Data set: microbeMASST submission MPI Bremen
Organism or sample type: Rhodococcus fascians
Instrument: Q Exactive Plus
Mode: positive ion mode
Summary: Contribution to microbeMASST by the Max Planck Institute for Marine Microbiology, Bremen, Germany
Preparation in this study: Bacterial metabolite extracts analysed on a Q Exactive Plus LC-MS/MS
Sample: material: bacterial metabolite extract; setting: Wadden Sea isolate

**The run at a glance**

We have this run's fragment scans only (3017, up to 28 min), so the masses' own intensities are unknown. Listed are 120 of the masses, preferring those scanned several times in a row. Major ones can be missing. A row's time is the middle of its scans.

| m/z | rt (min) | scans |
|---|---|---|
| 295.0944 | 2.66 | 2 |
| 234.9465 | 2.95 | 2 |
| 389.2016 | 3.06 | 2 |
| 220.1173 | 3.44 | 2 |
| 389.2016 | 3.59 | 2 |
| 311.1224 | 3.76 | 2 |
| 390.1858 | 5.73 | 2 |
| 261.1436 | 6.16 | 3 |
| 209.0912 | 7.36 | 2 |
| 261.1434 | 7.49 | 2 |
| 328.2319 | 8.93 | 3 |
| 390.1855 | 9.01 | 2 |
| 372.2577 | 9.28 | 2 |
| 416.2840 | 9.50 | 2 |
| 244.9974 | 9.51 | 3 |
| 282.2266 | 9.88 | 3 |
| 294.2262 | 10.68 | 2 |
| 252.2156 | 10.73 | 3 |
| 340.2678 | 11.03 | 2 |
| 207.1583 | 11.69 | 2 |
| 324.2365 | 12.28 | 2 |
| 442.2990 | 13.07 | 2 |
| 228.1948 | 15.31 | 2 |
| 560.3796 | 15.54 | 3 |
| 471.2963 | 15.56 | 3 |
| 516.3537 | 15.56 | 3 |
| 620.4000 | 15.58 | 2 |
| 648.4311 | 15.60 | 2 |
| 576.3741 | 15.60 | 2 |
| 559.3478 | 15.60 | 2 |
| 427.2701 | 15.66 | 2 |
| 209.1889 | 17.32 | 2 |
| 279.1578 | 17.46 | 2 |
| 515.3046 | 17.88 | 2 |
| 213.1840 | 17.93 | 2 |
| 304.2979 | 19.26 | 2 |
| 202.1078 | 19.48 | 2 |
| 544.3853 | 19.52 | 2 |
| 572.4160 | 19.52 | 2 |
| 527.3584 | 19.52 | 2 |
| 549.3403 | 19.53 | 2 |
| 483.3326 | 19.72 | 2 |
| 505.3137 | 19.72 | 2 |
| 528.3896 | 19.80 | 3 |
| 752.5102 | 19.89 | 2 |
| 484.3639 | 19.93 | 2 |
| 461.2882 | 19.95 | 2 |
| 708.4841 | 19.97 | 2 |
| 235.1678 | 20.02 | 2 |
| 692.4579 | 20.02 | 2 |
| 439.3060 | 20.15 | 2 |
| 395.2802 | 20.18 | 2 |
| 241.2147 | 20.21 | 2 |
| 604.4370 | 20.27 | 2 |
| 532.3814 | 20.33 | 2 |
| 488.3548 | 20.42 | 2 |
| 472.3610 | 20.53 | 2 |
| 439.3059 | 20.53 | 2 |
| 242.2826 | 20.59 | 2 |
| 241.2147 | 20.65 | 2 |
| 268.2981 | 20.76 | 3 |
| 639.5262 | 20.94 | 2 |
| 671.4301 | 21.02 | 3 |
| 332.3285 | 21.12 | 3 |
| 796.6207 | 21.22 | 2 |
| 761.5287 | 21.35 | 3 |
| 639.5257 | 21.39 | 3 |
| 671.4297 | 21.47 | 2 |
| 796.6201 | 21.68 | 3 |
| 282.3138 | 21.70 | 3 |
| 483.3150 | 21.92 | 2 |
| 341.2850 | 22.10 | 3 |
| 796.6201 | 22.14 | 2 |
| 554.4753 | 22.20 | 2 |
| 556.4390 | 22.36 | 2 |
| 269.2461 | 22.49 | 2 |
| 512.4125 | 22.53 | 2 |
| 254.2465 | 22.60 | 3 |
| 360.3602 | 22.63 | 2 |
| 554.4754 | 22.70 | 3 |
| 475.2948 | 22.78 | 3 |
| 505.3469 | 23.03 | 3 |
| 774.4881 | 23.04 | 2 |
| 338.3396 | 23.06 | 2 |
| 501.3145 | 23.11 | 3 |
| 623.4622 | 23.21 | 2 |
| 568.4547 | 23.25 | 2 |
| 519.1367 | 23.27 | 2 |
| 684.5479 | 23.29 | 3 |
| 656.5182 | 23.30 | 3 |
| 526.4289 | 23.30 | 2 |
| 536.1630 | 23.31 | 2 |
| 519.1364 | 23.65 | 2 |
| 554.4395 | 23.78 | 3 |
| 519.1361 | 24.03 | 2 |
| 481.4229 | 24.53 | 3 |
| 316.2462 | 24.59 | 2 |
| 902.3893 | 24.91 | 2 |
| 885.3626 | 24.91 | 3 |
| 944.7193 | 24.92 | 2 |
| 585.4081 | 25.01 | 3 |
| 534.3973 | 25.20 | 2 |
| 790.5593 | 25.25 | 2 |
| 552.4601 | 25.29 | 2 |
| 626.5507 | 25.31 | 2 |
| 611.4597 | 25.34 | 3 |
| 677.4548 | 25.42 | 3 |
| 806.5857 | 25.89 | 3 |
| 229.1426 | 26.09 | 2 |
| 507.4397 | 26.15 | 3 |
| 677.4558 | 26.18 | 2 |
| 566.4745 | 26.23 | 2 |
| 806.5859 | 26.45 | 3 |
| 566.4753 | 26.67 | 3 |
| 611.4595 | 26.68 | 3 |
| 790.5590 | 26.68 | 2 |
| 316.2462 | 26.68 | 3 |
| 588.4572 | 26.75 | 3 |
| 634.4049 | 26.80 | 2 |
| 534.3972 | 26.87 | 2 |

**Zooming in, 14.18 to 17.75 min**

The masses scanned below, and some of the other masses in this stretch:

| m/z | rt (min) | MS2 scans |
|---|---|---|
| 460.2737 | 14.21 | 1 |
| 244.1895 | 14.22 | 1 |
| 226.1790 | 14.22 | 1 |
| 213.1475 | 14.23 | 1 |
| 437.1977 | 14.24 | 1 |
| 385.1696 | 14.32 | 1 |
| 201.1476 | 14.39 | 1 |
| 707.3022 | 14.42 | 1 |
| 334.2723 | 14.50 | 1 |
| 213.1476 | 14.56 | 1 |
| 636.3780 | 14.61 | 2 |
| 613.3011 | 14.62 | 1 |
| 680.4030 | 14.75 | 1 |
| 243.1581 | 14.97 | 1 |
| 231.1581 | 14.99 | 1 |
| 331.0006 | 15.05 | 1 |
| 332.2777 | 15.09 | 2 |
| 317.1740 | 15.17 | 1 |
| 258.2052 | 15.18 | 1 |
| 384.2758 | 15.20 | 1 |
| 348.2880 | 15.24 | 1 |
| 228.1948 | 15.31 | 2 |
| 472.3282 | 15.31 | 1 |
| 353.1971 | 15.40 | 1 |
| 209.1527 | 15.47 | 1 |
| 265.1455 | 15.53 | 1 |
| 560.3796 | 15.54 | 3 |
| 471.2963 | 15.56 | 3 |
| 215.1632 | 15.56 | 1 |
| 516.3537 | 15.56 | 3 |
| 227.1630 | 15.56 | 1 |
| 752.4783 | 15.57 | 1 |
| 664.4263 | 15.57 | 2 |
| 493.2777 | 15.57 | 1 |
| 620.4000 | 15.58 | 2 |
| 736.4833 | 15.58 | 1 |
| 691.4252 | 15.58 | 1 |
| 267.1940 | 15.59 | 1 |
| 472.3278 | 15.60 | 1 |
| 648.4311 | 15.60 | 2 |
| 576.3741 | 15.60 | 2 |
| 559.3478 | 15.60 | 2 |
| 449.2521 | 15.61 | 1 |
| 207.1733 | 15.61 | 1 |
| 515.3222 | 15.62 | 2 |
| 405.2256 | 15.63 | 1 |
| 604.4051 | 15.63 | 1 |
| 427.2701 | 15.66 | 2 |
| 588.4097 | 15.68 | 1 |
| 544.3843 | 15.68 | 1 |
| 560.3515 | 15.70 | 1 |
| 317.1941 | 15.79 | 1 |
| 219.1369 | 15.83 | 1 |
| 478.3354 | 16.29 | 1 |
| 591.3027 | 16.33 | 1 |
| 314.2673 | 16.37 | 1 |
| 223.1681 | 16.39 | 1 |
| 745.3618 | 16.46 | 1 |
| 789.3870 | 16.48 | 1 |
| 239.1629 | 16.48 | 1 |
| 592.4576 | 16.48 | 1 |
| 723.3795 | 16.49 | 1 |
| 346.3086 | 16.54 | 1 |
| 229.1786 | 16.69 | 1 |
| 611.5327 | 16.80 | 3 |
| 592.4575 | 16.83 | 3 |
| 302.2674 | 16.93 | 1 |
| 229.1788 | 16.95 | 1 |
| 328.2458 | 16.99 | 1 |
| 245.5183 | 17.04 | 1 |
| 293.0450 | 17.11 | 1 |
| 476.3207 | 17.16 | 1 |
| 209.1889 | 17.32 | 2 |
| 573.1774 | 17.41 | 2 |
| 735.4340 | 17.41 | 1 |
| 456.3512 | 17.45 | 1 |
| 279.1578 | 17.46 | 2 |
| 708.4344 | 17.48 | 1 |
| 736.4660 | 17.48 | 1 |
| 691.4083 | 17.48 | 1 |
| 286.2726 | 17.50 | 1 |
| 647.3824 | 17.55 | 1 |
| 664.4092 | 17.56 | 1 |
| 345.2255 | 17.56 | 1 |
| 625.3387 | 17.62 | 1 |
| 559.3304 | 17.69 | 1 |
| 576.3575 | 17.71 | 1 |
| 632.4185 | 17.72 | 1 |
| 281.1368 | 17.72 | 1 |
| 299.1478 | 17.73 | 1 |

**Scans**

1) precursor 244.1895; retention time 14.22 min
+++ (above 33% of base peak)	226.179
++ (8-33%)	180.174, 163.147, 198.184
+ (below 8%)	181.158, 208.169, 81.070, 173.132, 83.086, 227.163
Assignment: Ion C13H26NO3+, likely [M+H]+ of C13H25NO3; structure open. Likely class: Fatty Acyls.
Assigned peaks:
  m/z 226.179 C13H24NO2+ (H2O lost)
  m/z 208.169 C13H22NO+ (2 H2O lost)
  m/z 198.184 C12H24NO+ (CH2O2 lost)
  m/z 181.158 C12H21O+ (CH5NO2 lost)
  m/z 180.174 C12H22N+ (CH2O2 + H2O lost)
  m/z 173.132 C13H17+
  m/z 163.147 C12H19+
  m/z 81.070 C6H9+ (C7H17NO3 lost)
Possible structures for C13H25NO3 [M+H]+ (probability):
  13-amino-13-oxotridecanoic acid, NC(=O)CCCCCCCCCCCC(=O)O (in silico) 0.21
  not listed 0.79

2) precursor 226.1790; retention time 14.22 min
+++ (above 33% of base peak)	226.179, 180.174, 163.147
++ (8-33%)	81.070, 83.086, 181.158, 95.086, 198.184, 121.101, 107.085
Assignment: Elutes with scan 1, and the two masses fit one molecule, C13H25NO3, as [M+H]+ there and [M+H-H2O]+ here. So this ion is probably C13H24NO2+.
Assigned peaks:
  m/z 226.179 precursor
  m/z 198.184 C12H24NO+ (CO lost)
  m/z 181.158 C12H21O+ (CH3NO lost)
  m/z 180.174 C12H22N+ (CH2O2 lost)
  m/z 163.147 C12H19+ (CH5NO2 lost)
  m/z 121.101 C9H13+ (C4H11NO2 lost)
  m/z 107.085 C8H11+ (C5H13NO2 lost)
  m/z 95.086 C7H11+ (C6H13NO2 lost)
  m/z 83.086 C6H11+ (C7H13NO2 lost)
  m/z 81.070 C6H9+ (C7H15NO2 lost)

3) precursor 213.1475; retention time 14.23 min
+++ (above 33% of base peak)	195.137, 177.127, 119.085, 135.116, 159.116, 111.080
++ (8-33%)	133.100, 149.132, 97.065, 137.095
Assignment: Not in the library, but it fragments like Loliolide (CC1(C)CC(O)CC2(C)OC(=O)C=C12) offset by +16.0313 = +CH4. Formula C12H20O3, [M+H]+. The link is tentative.
Assigned peaks:
  m/z 195.137 C12H19O2+ (H2O lost)
  m/z 177.127 C12H17O+ (2 H2O lost)
  m/z 159.116 C12H15+ (3 H2O lost)
  m/z 149.132 C11H17+ (CH2O2 + H2O lost)
  m/z 137.095 C9H13O+ (C3H8O2 lost)
  m/z 135.116 C10H15+ (C2H6O3 lost)
  m/z 133.100 C10H13+
  m/z 119.085 C9H11+
  m/z 111.080 C7H11O+ (C5H10O2 lost)

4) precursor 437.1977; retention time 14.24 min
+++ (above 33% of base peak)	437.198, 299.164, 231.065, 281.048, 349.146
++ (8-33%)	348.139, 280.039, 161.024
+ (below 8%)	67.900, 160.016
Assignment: Tentative formulas, best first: C23H33O6S+, score 0.20.

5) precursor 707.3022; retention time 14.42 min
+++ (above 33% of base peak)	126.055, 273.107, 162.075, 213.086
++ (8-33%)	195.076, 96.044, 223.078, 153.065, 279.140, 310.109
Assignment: By mass alone: 126.055 C6H8NO2+, 96.044 C5H6NO+.

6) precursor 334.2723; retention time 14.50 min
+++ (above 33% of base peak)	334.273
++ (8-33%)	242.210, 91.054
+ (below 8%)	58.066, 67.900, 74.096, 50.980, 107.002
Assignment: Ion C21H36NO2+, likely [M]+ of C21H36NO2; structure open. Likely class: Benzene and substituted derivatives.
Assigned peaks:
  m/z 334.273 precursor
  m/z 242.210 C14H28NO2+ (C7H8 lost)
  m/z 91.054 C7H7+
  m/z 74.096 C4H12N+
  m/z 58.066 C3H8N+
Possible structures for C21H36NO2 [M]+ (probability):
  C[N+](C)(CCCCCCCCCCCC(=O)O)Cc1ccccc1 (in silico) 0.20
  not listed 0.80

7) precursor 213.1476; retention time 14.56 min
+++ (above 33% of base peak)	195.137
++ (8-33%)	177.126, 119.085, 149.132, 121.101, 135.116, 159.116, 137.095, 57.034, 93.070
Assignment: Ion C12H21O3+, likely [M+H]+ of C12H20O3; structure open.
Assigned peaks:
  m/z 195.137 C12H19O2+ (H2O lost)
  m/z 177.126 C12H17O+ (2 H2O lost)
  m/z 159.116 C12H15+ (3 H2O lost)
  m/z 149.132 C11H17+ (CH2O2 + H2O lost)
  m/z 137.095 C9H13O+ (C3H8O2 lost)
  m/z 135.116 C10H15+ (C2H6O3 lost)
  m/z 121.101 C9H13+ (C3H8O3 lost)
  m/z 119.085 C9H11+
  m/z 93.070 C7H9+ (C5H12O3 lost)
  m/z 57.034 C3H5O+ (C9H16O2 lost)

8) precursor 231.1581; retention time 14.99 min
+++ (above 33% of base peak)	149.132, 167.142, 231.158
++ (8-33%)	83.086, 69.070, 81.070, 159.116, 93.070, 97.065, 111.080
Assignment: Neutral formula C12H22O4 ([M+H]+); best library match Dodecanedioic acid, SMILES O=C(O)CCCCCCCCCCC(=O)O. Chain isomers are possible. (Lipids and lipid-like molecules / Fatty Acyls).
Assigned peaks:
  m/z 231.158 precursor
  m/z 167.142 C11H19O+ (CH2O2 + H2O lost)
  m/z 159.116 C12H15+
  m/z 149.132 C11H17+
  m/z 111.080 C7H11O+ (C5H12O3 lost)
  m/z 97.065 C6H9O+ (C6H14O3 lost)
  m/z 93.070 C7H9+
  m/z 83.086 C6H11+ (C6H12O4 lost)
  m/z 81.070 C6H9+ (C6H14O4 lost)
  m/z 69.070 C5H9+ (C7H14O4 lost)

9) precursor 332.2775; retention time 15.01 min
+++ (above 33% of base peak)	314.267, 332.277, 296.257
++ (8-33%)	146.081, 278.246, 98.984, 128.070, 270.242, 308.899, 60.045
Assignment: Ion C18H38NO4+, likely [M+H]+ of C18H37NO4; structure open.
Assigned peaks:
  m/z 332.277 precursor
  m/z 314.267 C18H36NO3+ (H2O lost)
  m/z 296.257 C18H34NO2+ (2 H2O lost)
  m/z 278.246 C18H32NO+ (3 H2O lost)
  m/z 270.242 C16H32NO2+ (C2H6O2 lost)
  m/z 146.081 C6H12NO3+ (C12H26O lost)
  m/z 128.070 C6H10NO2+
  m/z 60.045 C2H6NO+
Possible structures for C18H37NO4 [M+H]+ (probability):
  CCCCCCCCCCCCC(O)C1NC(CO)C(O)C1O 0.21
  batzellaside A, CCCCCCCCCCC(O)CC1CC(O)C(O)C(CO)N1 0.18
  1-dodecyl-2-(hydroxymethyl)piperidine-3,4,5-triol, CCCCCCCCCCCCN1CC(O)C(O)C(O)C1CO 0.07
  CCCCCCCCCCC(O)CC1NC(CO)C(O)CC1O (in silico) 0.03
  not listed 0.51

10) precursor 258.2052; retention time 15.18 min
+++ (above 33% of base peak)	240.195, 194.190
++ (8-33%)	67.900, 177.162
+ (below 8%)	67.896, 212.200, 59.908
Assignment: Ion C14H28NO3+, likely [M+H]+ of C14H27NO3; structure open.
Assigned peaks:
  m/z 240.195 C14H26NO2+ (H2O lost)
  m/z 212.200 C13H26NO+ (CH2O2 lost)
  m/z 194.190 C13H24N+ (CH2O2 + H2O lost)

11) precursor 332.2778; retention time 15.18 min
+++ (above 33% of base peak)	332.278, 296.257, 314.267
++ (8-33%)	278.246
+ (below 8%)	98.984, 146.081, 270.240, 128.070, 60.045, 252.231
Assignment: Ion C18H38NO4+, likely [M+H]+ of C18H37NO4; structure open.
Assigned peaks:
  m/z 332.278 precursor
  m/z 314.267 C18H36NO3+ (H2O lost)
  m/z 296.257 C18H34NO2+ (2 H2O lost)
  m/z 252.231 C16H30NO+
  m/z 146.081 C6H12NO3+ (C12H26O lost)
  m/z 128.070 C6H10NO2+
  m/z 60.045 C2H6NO+
Possible structures for C18H37NO4 [M+H]+ (probability):
  CCCCCCCCCCCCC(O)C1NC(CO)C(O)C1O 0.21
  batzellaside A, CCCCCCCCCCC(O)CC1CC(O)C(O)C(CO)N1 0.18
  1-dodecyl-2-(hydroxymethyl)piperidine-3,4,5-triol, CCCCCCCCCCCCN1CC(O)C(O)C(O)C1CO 0.07
  CCCCCCCCCCC(O)CC1NC(CO)C(O)CC1O (in silico) 0.03
  not listed 0.51

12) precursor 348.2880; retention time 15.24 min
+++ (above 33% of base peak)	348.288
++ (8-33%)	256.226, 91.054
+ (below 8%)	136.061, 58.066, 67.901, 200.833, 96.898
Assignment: Ion C22H38NO2+, likely [M]+ of C22H38NO2; structure open. Likely class: Benzene and substituted derivatives.
Assigned peaks:
  m/z 348.288 precursor
  m/z 256.226 C15H30NO2+ (C7H8 lost)
  m/z 91.054 C7H7+
  m/z 58.066 C3H8N+
Possible structures for C22H38NO2 [M]+ (probability):
  C[N+](C)(CCCCCCCCCCCCC(=O)O)Cc1ccccc1 (in silico) 0.16
  Benzyl-(1-methoxycarbonyl-undecyl)-dimethyl-ammonium, CCCCCCCCCCC(C(=O)OC)[N+](C)(C)Cc1ccccc1 0.07
  not listed 0.77

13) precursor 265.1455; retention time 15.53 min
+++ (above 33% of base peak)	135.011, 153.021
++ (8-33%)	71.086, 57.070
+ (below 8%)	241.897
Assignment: Ion C12H25O4S+, likely [M+H]+ of C12H24O4S; structure open.
Assigned peaks:
  m/z 153.021 C4H9O4S+ (C8H16 lost)
  m/z 135.011 C4H7O3S+ (C8H18O lost)
  m/z 71.086 C5H11+ (C7H14O4S lost)
  m/z 57.070 C4H9+

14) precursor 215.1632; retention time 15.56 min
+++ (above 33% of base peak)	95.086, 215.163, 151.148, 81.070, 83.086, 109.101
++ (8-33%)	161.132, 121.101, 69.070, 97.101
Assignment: Level 3: related to the [M+H-H2O]+ ion of Dodecanedioic acid, O=C(O)CCCCCCCCCCC(=O)O, with +H2 (+2.0157 Da). Ion formula C12H23O3+. Suggests two more hydrogens (a reduced form). The scaffold is a hypothesis.
Assigned peaks:
  m/z 215.163 precursor
  m/z 161.132 C12H17+ (3 H2O lost)
  m/z 151.148 C11H19+ (CH2O2 + H2O lost)
  m/z 121.101 C9H13+
  m/z 109.101 C8H13+ (C4H10O3 lost)
  m/z 97.101 C7H13+ (C5H10O3 lost)
  m/z 95.086 C7H11+ (C5H12O3 lost)
  m/z 83.086 C6H11+ (C6H12O3 lost)
  m/z 81.070 C6H9+ (C6H14O3 lost)
  m/z 69.070 C5H9+ (C7H14O3 lost)

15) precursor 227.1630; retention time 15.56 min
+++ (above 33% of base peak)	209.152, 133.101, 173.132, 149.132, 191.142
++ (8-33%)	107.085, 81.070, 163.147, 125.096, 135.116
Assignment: The ion is C13H23O3+.
Assigned peaks:
  m/z 209.152 C13H21O2+ (H2O lost)
  m/z 191.142 C13H19O+ (2 H2O lost)
  m/z 173.132 C13H17+ (3 H2O lost)
  m/z 163.147 C12H19+ (CH2O2 + H2O lost)
  m/z 149.132 C11H17+ (C2H6O3 lost)
  m/z 135.116 C10H15+ (C3H8O3 lost)
  m/z 133.101 C10H13+
  m/z 125.096 C8H13O+ (C5H10O2 lost)
  m/z 107.085 C8H11+ (C5H12O3 lost)
  m/z 81.070 C6H9+ (C7H14O3 lost)

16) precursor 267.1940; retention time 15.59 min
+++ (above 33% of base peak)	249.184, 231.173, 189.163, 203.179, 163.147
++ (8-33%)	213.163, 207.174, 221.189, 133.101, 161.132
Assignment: The ion is C16H27O3+.
Assigned peaks:
  m/z 249.184 C16H25O2+ (H2O lost)
  m/z 231.173 C16H23O+ (2 H2O lost)
  m/z 213.163 C16H21+ (3 H2O lost)
  m/z 207.174 C14H23O+ (C2H4O2 lost)
  m/z 203.179 C15H23+ (CH2O2 + H2O lost)
  m/z 189.163 C14H21+ (C2H6O3 lost)
  m/z 163.147 C12H19+ (C4H8O3 lost)
  m/z 161.132 C12H17+ (C4H10O3 lost)
  m/z 133.101 C10H13+ (C6H14O3 lost)

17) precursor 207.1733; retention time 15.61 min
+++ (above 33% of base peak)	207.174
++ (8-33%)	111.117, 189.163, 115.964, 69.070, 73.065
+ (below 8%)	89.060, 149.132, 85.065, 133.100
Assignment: The ion is C14H23O+.
Assigned peaks:
  m/z 207.174 precursor
  m/z 189.163 C14H21+ (H2O lost)
  m/z 149.132 C11H17+ (C3H6O lost)
  m/z 133.100 C10H13+ (C4H10O lost)
  m/z 111.117 C8H15+ (C6H8O lost)
  m/z 85.065 C5H9O+ (C9H14 lost)
  m/z 73.065 C4H9O+ (C10H14 lost)
  m/z 69.070 C5H9+ (C9H14O lost)

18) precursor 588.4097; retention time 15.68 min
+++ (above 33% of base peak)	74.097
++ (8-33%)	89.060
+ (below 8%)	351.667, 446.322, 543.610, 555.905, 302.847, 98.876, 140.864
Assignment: By mass alone: 89.060 C4H9O2+, 74.097 C4H12N+.

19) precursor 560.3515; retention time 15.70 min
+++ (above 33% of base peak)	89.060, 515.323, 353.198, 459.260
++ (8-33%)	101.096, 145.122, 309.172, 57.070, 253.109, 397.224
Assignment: By mass alone: 101.096 C6H13O+, 89.060 C4H9O2+, 57.070 C4H9+. Possible markers: 89.060 (polyethylene glycol unit).

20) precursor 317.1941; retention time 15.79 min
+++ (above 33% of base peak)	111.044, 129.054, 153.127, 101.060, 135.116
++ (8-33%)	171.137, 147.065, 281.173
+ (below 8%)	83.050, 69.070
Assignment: Ion C16H29O6+, likely [M+H]+ of C16H28O6; structure open.
Assigned peaks:
  m/z 281.173 C16H25O4+ (2 H2O lost)
  m/z 171.137 C10H19O2+ (C6H10O4 lost)
  m/z 153.127 C10H17O+ (C6H12O5 lost)
  m/z 147.065 C6H11O4+ (C10H18O2 lost)
  m/z 135.116 C10H15+ (C6H14O6 lost)
  m/z 129.054 C6H9O3+ (C10H20O3 lost)
  m/z 111.044 C6H7O2+
  m/z 101.060 C5H9O2+
  m/z 83.050 C5H7O+
  m/z 69.070 C5H9+

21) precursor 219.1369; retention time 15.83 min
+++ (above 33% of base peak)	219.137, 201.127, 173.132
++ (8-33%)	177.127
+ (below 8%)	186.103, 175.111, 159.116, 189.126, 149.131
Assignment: Tentatively Pterosin B, Cc1cc2c(c(C)c1CCO)C(=O)C(C)C2 (C14H18O2, [M+H]+). Likely class: Indanes.
Assigned peaks:
  m/z 219.137 precursor
  m/z 201.127 C14H17O+ (H2O lost)
  m/z 177.127 C12H17O+ (C2H2O lost)
  m/z 175.111 C12H15O+ (C2H4O lost)
  m/z 173.132 C13H17+ (CH2O2 lost)
Possible structures for C14H18O2 [M+H]+ (probability):
  Pterosin B, Cc1cc2c(c(C)c1CCO)C(=O)C(C)C2 0.52
  not listed 0.48

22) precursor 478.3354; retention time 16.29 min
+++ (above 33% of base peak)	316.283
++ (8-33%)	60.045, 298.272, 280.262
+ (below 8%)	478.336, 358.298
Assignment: A weak lead: HexCer 18:0;O2, C24H47NO8, [M+H]+.
Assigned peaks:
  m/z 478.336 precursor
  m/z 316.283 C18H38NO3+ (C6H10O5 lost)
  m/z 298.272 C18H36NO2+ (C6H12O6 lost)
  m/z 280.262 C18H34NO+ (C6H14O7 lost)
  m/z 60.045 C2H6NO+

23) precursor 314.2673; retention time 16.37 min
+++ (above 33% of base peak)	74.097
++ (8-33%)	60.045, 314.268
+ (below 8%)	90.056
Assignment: Ion C18H36NO3+, likely [M+H]+ of C18H35NO3; structure open.
Assigned peaks:
  m/z 314.268 precursor
  m/z 90.056 C3H8NO2+
  m/z 74.097 C4H12N+
  m/z 60.045 C2H6NO+

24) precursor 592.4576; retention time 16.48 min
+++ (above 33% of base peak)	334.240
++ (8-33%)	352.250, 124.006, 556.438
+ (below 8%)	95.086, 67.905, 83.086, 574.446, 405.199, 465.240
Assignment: Ion C32H66NO6S+, likely [M+H]+ of C32H65NO6S; structure open. Likely class: Fatty Acyls.
Assigned peaks:
  m/z 556.438 C32H62NO4S+ (2 H2O lost)
  m/z 352.250 C17H38NO4S+
  m/z 334.240 C17H36NO3S+
  m/z 124.006 C2H6NO3S+
  m/z 95.086 C7H11+
  m/z 83.086 C6H11+
Possible structures for C32H65NO6S [M+H]+ (probability):
  CC(C)CCCCCCCCCCCC(O)C(CS(=O)(=O)O)NC(=O)C(O)CCCCCCCCCCC(C)C 0.23
  CCCCCCCCCCCCCCC(O)C(CS(=O)(=O)O)NC(=O)C(O)CCCCCCCCCCCCC 0.03
  not listed 0.74

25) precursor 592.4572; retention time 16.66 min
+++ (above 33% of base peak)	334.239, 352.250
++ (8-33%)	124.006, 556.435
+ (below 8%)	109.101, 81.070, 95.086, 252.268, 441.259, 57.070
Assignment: Ion C32H66NO6S+, likely [M+H]+ of C32H65NO6S; structure open. Likely class: Fatty Acyls.
Assigned peaks:
  m/z 352.250 C17H38NO4S+
  m/z 334.239 C17H36NO3S+
  m/z 124.006 C2H6NO3S+
  m/z 109.101 C8H13+
Possible structures for C32H65NO6S [M+H]+ (probability):
  CC(C)CCCCCCCCCCCC(O)C(CS(=O)(=O)O)NC(=O)C(O)CCCCCCCCCCC(C)C 0.23
  CCCCCCCCCCCCCCC(O)C(CS(=O)(=O)O)NC(=O)C(O)CCCCCCCCCCCCC 0.03
  not listed 0.74

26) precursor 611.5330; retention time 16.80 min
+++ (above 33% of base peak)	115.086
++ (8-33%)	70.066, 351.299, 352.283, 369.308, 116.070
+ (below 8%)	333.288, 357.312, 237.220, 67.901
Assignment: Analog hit: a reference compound | CCCCCCCCCCCCCCC(=O)OC(CCCCCCC)CCCCCCC(=O)NC(CCCN)C(=O)O | [M+H]+ | delta +14.0157 | +CH2. Formula C36H70N2O5, [M+H]+. Likely change: one more CH2 (methylated form or homolog). Treat the relationship as a lead only.
Assigned peaks:
  m/z 352.283 C21H38NO3+
  m/z 351.299 C21H39N2O2+
  m/z 333.288 C21H37N2O+
  m/z 237.220 C16H29O+
  m/z 116.070 C5H10NO2+
  m/z 115.086 C5H11N2O+
  m/z 70.066 C4H8N+

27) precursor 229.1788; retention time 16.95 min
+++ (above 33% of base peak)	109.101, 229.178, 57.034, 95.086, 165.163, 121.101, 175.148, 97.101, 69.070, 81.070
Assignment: Ion C13H25O3+, likely [M+H]+ of C13H24O3; structure open.
Assigned peaks:
  m/z 229.178 precursor
  m/z 175.148 C13H19+ (3 H2O lost)
  m/z 165.163 C12H21+ (CH2O2 + H2O lost)
  m/z 121.101 C9H13+
  m/z 109.101 C8H13+ (C5H12O3 lost)
  m/z 97.101 C7H13+ (C6H12O3 lost)
  m/z 95.086 C7H11+ (C6H14O3 lost)
  m/z 81.070 C6H9+ (C7H16O3 lost)
  m/z 69.070 C5H9+ (C8H16O3 lost)
  m/z 57.034 C3H5O+ (C10H20O2 lost)
Possible structures for C13H24O3 [M+H]+ (probability):
  12-keto tridecanoic acid, CC(=O)CCCCCCCCCCC(=O)O 0.15
  not listed 0.85

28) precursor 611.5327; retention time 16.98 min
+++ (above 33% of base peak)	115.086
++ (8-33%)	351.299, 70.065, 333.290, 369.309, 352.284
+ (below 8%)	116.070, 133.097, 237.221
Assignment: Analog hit: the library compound | CCCCCCCCCCCCCCC(=O)OC(CCCCCCC)CCCCCCC(=O)NC(CCCN)C(=O)O | [M+H]+ | delta +14.0157 | +CH2. Formula C36H70N2O5, [M+H]+. Most simply one more CH2 (methylated form or homolog), position undetermined. Treat the relationship as a lead only.
Assigned peaks:
  m/z 352.284 C21H38NO3+
  m/z 351.299 C21H39N2O2+
  m/z 333.290 C21H37N2O+
  m/z 237.221 C16H29O+
  m/z 133.097 C5H13N2O2+
  m/z 116.070 C5H10NO2+
  m/z 115.086 C5H11N2O+
  m/z 70.065 C4H8N+

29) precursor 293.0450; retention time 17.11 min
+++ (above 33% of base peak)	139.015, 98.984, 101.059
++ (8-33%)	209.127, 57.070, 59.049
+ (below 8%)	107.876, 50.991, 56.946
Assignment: By mass alone: 101.059 C5H9O2+, 59.049 C3H7O+, 57.070 C4H9+. Tentative formulas, best first: C8H14NaO10+, score 0.29.

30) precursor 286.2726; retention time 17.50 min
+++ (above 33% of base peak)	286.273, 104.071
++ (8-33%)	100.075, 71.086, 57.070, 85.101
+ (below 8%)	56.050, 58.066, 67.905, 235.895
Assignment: Ion C17H36NO2+, likely [M+H]+ of C17H35NO2; structure open.
Assigned peaks:
  m/z 286.273 precursor
  m/z 104.071 C4H10NO2+ (C13H26 lost)
  m/z 100.075 C5H10NO+ (C12H26O lost)
  m/z 85.101 C6H13+
  m/z 71.086 C5H11+
  m/z 58.066 C3H8N+
  m/z 57.070 C4H9+
  m/z 56.050 C3H6N+
Possible structures for C17H35NO2 [M+H]+ (probability):
  4-oxido-4-tridecylmorpholin-4-ium, CCCCCCCCCCCCC[N+]1([O-])CCOCC1 0.10
  not listed 0.90

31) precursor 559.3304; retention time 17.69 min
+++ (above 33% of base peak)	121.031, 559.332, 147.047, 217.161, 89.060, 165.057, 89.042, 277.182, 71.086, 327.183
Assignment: By mass alone: 89.060 C4H9O2+, 71.086 C5H11+. Possible markers: 89.060 (polyethylene glycol unit).

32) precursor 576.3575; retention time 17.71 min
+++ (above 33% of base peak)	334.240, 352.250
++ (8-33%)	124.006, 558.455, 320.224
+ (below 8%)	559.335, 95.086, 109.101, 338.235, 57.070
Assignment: By mass alone: 109.101 C8H13+, 95.086 C7H11+.

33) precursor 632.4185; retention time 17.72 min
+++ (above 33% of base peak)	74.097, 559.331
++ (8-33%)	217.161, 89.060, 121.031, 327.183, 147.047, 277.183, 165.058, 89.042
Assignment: By mass alone: 89.060 C4H9O2+, 74.097 C4H12N+. Possible markers: 89.060 (polyethylene glycol unit).

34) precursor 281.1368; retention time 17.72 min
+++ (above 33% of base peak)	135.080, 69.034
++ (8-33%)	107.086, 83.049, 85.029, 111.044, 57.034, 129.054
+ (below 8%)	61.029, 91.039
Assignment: The ion is C15H21O5+.
Assigned peaks:
  m/z 135.080 C9H11O+ (C6H10O4 lost)
  m/z 129.054 C6H9O3+ (C9H12O2 lost)
  m/z 111.044 C6H7O2+ (C9H14O3 lost)
  m/z 107.086 C8H11+ (C7H10O5 lost)
  m/z 91.039 C3H7O3+ (C12H14O2 lost)
  m/z 85.029 C4H5O2+ (C11H16O3 lost)
  m/z 83.049 C5H7O+ (C10H14O4 lost)
  m/z 69.034 C4H5O+
  m/z 61.029 C2H5O2+
  m/z 57.034 C3H5O+
Possible structures for C15H22O6 [M+H-H2O]+ (probability):
  Cc1ccc(C2OC(CO)C(O)C(C(O)CO)O2)cc1C 0.27
  Cc1ccc(C2OCC(O)C(C(O)C(O)CO)O2)cc1C 0.09
  Cc1ccc(C2OCC(O)C(C(O)C(O)CO)O2)c(C)c1 0.07
  not listed 0.57

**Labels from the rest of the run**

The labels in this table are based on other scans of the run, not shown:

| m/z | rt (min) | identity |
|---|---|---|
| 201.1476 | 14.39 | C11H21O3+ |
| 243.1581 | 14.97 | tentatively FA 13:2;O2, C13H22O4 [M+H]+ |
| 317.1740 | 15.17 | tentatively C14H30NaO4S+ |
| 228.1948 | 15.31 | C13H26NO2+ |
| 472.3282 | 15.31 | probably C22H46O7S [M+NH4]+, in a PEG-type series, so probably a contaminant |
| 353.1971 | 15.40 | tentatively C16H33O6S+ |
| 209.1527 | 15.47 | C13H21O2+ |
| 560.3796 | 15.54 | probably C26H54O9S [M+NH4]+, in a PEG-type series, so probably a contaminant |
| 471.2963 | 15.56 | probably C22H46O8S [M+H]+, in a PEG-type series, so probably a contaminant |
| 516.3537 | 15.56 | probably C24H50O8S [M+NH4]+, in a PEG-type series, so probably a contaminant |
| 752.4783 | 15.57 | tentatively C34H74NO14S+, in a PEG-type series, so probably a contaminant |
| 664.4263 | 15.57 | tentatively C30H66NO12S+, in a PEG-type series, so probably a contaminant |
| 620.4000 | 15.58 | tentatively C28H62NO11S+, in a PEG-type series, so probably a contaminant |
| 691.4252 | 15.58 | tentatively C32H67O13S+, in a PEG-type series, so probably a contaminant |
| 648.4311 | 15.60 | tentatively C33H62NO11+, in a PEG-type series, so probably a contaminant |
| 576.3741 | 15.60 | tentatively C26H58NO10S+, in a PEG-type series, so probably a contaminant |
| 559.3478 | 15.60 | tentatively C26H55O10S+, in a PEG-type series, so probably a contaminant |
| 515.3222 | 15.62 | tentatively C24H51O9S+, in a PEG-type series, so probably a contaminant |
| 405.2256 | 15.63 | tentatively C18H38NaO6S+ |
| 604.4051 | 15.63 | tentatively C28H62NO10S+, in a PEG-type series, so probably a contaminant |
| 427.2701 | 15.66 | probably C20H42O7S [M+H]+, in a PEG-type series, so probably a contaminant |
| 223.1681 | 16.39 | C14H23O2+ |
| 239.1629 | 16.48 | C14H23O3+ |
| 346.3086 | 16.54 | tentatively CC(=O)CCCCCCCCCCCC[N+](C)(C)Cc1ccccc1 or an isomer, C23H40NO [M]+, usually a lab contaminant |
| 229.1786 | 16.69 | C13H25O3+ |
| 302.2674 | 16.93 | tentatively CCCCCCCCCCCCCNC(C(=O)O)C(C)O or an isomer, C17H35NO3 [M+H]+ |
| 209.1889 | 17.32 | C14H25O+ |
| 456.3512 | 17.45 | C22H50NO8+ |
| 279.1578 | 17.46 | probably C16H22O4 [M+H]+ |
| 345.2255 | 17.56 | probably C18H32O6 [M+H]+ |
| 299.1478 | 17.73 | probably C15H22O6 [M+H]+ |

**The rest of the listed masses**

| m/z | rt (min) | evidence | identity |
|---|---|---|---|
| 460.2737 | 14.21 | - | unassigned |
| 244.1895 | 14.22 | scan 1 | probably C13H25NO3 [M+H]+ |
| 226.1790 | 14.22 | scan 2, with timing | probably [M+H-H2O]+ of the molecule that gives 244.1895 (C13H25NO3) |
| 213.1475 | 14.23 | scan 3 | probably C12H20O3 [M+H]+ |
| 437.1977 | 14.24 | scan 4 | unassigned |
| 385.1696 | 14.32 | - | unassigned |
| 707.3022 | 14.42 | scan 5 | unassigned |
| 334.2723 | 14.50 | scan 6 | probably C21H36NO2 [M]+ |
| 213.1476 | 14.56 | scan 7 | probably C12H20O3 [M+H]+ |
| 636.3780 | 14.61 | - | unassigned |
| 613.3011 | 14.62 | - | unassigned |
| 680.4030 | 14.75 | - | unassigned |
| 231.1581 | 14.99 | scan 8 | putatively Dodecanedioic acid or an isomer, C12H22O4 [M+H]+ |
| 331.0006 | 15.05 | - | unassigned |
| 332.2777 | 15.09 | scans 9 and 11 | probably C18H37NO4 [M+H]+ |
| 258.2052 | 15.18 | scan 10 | probably C14H27NO3 [M+H]+ |
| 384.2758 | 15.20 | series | probably an ethoxylated polymer, in a series 44.026 Da apart in neutral mass |
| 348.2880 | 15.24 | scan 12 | probably C22H38NO2 [M]+ |
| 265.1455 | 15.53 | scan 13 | probably C12H24O4S [M+H]+ |
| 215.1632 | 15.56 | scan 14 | C12H23O3+ |
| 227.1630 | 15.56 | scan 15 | C13H23O3+ |
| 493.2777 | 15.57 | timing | probably [M+Na]+ of the molecule that gives 471.2963 (C22H46O8S), in a PEG-type series, so probably a contaminant |
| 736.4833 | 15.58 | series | probably an ethoxylated polymer, in a series 44.026 Da apart in neutral mass |
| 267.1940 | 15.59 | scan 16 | C16H27O3+ |
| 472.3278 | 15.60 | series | probably an ethoxylated polymer, in a series 44.026 Da apart in neutral mass |
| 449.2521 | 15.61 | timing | probably [M+Na]+ of the molecule that gives 427.2701 (C20H42O7S), in a PEG-type series, so probably a contaminant |
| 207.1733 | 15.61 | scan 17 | C14H23O+ |
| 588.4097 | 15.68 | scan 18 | unassigned |
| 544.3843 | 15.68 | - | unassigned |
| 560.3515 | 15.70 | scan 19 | unassigned |
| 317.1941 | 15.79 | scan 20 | probably C16H28O6 [M+H]+ |
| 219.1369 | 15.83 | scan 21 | tentatively Pterosin B, C14H18O2 [M+H]+ |
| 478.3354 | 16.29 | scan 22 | tentatively HexCer 18:0;O2, C24H47NO8 [M+H]+ |
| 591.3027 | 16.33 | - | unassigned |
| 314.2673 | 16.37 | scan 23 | probably C18H35NO3 [M+H]+ |
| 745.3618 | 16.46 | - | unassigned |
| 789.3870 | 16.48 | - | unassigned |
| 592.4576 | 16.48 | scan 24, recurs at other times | probably C32H65NO6S [M+H]+ (perhaps background, or a peak's tail) |
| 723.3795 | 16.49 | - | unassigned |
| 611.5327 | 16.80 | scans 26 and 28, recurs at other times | probably C36H70N2O5 [M+H]+ (perhaps background, or a peak's tail) |
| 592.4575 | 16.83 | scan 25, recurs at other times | probably C32H65NO6S [M+H]+ (perhaps background, or a peak's tail) |
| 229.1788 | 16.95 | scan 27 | probably C13H24O3 [M+H]+ |
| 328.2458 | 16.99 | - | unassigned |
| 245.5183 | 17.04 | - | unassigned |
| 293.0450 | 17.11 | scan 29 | unassigned |
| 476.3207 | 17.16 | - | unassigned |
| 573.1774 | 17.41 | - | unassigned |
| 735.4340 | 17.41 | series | probably an ethoxylated polymer, in a series 44.026 Da apart in neutral mass |
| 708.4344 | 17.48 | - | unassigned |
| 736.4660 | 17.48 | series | probably an ethoxylated polymer, in a series 44.026 Da apart in neutral mass |
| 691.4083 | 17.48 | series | probably an ethoxylated polymer, in a series 44.026 Da apart in neutral mass |
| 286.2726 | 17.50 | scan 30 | probably C17H35NO2 [M+H]+ |
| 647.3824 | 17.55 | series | probably an ethoxylated polymer, in a series 44.026 Da apart in neutral mass |
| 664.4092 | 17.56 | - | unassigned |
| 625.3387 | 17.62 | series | probably an ethoxylated polymer, in a series 44.026 Da apart in neutral mass |
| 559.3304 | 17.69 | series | probably an ethoxylated polymer, in a series 44.026 Da apart in neutral mass |
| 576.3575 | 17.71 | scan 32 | unassigned |
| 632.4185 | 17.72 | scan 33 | unassigned |
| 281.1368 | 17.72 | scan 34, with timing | probably [M+H-H2O]+ of the molecule that gives 299.1478 (C15H22O6) |

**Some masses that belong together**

- At 14.22 min, 2 masses probably come from one molecule, C13H25NO3: 244.1895 [M+H]+ and 226.1790 [M+H-H2O]+.
- At 15.56 min, 2 masses probably come from one molecule, C22H46O8S, in a PEG-type series, so probably a contaminant: 471.2963 [M+H]+ and 493.2777 [M+Na]+.
- At 15.66 min, 2 masses probably come from one molecule, C20H42O7S, in a PEG-type series, so probably a contaminant: 427.2701 [M+H]+ and 449.2521 [M+Na]+.
- At 17.73 min, 2 masses probably come from one molecule, C15H22O6: 299.1478 [M+H]+ and 281.1368 [M+H-H2O]+.